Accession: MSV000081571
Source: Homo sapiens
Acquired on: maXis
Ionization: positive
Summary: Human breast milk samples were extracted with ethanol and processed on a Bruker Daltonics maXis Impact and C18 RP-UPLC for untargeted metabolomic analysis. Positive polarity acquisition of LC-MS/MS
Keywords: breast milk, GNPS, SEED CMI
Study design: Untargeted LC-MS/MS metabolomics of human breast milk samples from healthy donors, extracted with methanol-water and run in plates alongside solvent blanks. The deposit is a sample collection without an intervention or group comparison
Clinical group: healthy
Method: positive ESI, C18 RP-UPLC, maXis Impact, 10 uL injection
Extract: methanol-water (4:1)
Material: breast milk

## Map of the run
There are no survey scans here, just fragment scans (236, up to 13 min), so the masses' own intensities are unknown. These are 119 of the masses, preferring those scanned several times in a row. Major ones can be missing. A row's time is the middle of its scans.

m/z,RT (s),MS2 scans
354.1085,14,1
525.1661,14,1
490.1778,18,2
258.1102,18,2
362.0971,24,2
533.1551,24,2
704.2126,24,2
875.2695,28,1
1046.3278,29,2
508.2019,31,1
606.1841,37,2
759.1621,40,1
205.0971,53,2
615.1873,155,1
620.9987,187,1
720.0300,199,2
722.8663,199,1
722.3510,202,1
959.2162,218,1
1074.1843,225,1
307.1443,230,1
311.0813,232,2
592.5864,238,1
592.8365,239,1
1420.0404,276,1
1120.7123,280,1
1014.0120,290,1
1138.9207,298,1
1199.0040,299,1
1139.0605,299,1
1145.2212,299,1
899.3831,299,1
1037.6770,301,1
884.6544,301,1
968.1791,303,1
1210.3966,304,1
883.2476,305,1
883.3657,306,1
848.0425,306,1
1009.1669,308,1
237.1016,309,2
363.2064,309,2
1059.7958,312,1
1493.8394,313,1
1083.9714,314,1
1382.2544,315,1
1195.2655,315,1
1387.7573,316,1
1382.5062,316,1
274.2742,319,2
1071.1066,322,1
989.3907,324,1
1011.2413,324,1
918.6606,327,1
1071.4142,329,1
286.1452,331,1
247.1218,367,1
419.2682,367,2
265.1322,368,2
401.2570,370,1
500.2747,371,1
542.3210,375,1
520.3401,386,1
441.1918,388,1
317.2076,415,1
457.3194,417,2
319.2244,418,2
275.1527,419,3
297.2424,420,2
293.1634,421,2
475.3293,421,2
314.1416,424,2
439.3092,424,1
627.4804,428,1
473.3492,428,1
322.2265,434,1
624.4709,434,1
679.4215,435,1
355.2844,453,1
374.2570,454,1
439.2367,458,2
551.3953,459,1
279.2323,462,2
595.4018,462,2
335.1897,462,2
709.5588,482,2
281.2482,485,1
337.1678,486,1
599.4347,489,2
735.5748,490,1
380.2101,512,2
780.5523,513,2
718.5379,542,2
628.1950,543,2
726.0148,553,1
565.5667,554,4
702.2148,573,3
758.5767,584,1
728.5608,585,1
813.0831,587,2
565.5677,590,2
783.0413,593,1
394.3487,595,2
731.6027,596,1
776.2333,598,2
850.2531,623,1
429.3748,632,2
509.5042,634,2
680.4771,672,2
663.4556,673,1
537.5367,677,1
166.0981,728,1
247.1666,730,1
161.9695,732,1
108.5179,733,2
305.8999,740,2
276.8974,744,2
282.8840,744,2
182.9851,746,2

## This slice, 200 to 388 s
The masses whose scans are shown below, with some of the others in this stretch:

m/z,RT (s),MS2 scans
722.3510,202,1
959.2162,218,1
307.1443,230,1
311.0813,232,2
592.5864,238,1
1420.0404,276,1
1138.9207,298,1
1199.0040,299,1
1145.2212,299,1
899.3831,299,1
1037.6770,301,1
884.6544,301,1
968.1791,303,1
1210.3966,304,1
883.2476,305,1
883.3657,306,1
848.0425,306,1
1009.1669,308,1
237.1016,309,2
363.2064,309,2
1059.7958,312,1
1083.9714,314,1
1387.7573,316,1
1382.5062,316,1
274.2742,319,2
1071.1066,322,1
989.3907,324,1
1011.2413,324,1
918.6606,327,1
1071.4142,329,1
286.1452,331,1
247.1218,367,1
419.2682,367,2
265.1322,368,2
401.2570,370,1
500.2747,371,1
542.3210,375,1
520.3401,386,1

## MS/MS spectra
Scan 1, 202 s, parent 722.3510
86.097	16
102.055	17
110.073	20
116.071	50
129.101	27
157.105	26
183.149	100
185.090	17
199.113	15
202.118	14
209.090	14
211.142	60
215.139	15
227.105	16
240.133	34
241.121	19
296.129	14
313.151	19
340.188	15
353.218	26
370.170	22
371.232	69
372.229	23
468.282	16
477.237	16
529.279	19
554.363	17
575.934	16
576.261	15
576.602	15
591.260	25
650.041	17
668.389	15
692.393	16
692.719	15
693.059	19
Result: Small ions: 116.071 C5H10NO2+, 102.055 C4H8NO2+, 86.097 C5H12N+.

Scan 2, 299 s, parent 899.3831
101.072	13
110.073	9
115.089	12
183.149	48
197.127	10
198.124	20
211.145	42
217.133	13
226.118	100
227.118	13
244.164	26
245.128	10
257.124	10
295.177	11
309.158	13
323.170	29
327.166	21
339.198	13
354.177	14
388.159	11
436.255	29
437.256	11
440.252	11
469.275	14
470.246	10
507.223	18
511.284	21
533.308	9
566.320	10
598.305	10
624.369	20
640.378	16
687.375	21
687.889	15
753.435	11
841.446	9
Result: Small ions: 101.072 C4H9N2O+.

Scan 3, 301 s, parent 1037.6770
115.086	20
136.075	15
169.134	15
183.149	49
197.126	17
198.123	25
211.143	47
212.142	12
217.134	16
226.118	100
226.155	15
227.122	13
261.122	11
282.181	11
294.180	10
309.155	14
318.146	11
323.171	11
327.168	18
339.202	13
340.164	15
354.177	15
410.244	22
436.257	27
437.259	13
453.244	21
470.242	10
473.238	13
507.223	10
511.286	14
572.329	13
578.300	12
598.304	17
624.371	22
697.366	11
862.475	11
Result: Small ions: 115.086 C5H11N2O+.

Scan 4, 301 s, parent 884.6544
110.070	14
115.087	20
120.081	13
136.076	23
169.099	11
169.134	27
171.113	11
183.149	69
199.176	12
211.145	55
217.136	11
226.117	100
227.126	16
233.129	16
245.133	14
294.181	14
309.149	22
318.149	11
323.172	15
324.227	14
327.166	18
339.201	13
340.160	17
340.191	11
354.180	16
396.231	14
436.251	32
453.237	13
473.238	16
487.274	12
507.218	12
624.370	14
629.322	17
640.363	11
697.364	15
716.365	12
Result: Small ions: 171.113 C8H15N2O2+, 169.134 C9H17N2O+, 136.076 C8H10NO+, 120.081 C8H10N+, 115.087 C5H11N2O+.

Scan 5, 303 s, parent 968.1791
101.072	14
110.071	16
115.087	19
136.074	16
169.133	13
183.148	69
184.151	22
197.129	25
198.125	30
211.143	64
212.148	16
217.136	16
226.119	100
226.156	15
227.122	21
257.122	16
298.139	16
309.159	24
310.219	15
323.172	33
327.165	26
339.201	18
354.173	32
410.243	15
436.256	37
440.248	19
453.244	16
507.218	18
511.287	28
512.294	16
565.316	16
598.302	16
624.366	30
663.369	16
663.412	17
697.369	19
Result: Small ions: 115.087 C5H11N2O+, 110.071 C5H8N3+, 101.072 C4H9N2O+.

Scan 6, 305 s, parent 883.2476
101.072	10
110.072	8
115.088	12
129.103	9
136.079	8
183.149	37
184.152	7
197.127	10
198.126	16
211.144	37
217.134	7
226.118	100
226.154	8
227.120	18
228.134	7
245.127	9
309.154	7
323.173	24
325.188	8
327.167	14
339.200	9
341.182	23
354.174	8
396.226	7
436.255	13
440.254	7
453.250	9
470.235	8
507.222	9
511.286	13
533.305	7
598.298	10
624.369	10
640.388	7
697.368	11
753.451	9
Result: Small ions: 129.103 C6H13N2O+, 115.088 C5H11N2O+, 101.072 C4H9N2O+.

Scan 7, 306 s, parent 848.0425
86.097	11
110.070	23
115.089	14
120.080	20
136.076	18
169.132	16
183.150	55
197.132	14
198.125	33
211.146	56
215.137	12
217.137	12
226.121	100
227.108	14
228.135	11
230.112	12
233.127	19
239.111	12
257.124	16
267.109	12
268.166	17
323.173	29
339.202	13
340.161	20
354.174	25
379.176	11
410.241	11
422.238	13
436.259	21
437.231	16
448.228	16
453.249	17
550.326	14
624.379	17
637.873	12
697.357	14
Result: Small ions: 136.076 C8H10NO+, 86.097 C5H12N+.

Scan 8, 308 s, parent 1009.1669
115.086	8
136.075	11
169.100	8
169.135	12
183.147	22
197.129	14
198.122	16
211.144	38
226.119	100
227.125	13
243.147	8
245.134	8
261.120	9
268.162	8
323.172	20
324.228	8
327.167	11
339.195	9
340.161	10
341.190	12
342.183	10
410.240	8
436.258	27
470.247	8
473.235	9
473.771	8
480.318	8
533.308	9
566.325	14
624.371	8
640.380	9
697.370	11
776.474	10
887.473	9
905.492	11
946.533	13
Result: Small ions: 115.086 C5H11N2O+.

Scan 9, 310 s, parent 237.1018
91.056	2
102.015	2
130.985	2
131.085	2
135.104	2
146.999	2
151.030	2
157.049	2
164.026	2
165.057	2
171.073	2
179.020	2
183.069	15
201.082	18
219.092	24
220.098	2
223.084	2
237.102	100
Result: Tentative composition C15H13N2O+. A better scan would help confirm this.
Fragment ions: 237.102 = C15H13N2O+ (precursor); 219.092 = C15H11N2+ loss of H2O; 183.069 = C12H9NO+•

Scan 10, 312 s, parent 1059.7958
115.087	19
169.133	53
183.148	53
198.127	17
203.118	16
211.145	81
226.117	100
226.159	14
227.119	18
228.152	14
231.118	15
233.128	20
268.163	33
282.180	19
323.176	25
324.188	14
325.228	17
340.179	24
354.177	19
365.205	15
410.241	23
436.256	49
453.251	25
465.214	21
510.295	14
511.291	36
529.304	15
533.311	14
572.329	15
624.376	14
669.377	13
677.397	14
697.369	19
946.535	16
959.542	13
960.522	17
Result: Small ions: 115.087 C5H11N2O+.

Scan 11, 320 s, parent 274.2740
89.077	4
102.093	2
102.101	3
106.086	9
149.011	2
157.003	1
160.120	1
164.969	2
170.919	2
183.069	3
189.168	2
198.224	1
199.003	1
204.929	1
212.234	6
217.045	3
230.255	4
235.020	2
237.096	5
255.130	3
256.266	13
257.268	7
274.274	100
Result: Ion formula C16H36NO2+; adduct and structure open.

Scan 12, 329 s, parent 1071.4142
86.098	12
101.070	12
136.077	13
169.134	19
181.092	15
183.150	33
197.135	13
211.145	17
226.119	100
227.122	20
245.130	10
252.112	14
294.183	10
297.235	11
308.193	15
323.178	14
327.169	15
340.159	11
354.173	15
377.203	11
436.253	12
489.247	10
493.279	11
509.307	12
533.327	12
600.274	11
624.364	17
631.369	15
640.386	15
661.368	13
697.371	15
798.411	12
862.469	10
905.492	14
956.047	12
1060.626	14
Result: Small ions: 169.134 C9H17N2O+, 101.070 C4H9N2O+.

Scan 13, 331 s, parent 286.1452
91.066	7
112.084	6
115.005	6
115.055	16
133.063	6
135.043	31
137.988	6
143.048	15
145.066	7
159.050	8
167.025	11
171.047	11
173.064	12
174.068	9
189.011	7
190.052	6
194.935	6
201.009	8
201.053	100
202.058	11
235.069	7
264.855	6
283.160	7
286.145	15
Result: Ion formula C17H20NO3+; adduct and structure open. A better scan would help confirm this.

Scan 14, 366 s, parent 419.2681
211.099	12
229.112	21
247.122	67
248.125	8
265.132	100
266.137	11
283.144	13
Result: Candidate ion formulas, none certain: C19H39N4O4S+, score 0.11.

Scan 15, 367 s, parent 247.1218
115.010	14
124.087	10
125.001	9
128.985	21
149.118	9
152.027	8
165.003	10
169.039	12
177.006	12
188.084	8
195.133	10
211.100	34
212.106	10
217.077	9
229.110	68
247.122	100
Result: Small ions: 124.087 C6H10N3+.

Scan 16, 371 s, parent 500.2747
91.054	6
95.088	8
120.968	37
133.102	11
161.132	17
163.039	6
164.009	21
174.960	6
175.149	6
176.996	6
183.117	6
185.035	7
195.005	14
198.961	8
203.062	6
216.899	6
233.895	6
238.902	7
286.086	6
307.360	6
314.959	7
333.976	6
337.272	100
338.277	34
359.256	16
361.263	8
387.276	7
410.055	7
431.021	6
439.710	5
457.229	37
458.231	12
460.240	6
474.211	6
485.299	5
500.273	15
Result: Probably LPE 18:2, C23H44NO7P, as [M+Na]+.
Fragment ions: 500.273 = C23H44NNaO7P+ (precursor); 359.256 = C21H36NaO3+ loss of C2H8NO4P; 337.272 = C19H38NaO3+ loss of C4H6NO4P; 185.035 = C6H11NaO3P+; 183.117 = C14H15+; 175.149 = C13H19+; 164.009 = C2H8NNaO4P+; 163.039 = C9H7O3+; 161.132 = C12H17+; 133.102 = C10H13+; 120.968 = C2H2O4P+; 91.054 = C7H7+

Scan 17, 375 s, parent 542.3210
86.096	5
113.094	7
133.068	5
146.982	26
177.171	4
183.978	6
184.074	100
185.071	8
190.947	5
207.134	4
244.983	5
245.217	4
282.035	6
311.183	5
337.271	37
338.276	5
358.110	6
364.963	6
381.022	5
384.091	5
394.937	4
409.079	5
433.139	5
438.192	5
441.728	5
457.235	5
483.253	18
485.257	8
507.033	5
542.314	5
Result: Tentative composition C26H50NNaO7P+.
Fragment ions: 457.235 = C21H39NaO7P+ loss of C5H11N; 337.271 = C19H38NaO3+; 244.983 = C6H7NaO7P+; 183.978 = C4H4NNaO4P+; 146.982 = C2H5NaO4P+; 86.096 = C5H12N+

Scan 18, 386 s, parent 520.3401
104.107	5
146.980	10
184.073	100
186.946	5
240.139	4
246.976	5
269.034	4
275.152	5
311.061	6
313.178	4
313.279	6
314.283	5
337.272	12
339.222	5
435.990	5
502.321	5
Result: Tentatively the lipid LPC 18:2 (C26H50NO7P, [M+H]+).
Fragment ions: 313.178 = C13H30O6P+; 240.139 = C16H18NO+; 184.073 = C5H15NO4P+; 104.107 = C5H14NO+

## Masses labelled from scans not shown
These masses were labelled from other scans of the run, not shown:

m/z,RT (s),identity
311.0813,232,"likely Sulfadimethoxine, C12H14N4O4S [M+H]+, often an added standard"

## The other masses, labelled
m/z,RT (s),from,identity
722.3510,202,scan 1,not assigned
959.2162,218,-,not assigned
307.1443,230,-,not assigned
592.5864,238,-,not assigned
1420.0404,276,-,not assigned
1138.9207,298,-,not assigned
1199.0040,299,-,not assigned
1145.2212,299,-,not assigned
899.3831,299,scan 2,not assigned
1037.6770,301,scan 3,not assigned
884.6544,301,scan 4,not assigned
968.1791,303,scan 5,not assigned
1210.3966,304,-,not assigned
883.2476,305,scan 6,not assigned
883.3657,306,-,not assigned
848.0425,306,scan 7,not assigned
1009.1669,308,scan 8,not assigned
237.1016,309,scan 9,tentatively C15H13N2O+
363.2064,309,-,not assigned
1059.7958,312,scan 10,not assigned
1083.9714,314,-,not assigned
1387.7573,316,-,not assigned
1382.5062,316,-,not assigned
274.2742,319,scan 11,probably C16H36NO2+
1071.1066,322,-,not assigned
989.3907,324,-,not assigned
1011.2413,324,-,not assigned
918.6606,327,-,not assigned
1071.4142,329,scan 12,not assigned
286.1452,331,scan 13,probably C17H20NO3+
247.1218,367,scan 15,not assigned
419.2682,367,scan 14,not assigned
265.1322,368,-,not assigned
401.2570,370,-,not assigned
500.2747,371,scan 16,"likely LPE 18:2, C23H44NO7P [M+Na]+"
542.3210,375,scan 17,tentatively C26H50NNaO7P+
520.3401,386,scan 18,"tentatively LPC 18:2, C26H50NO7P [M+H]+"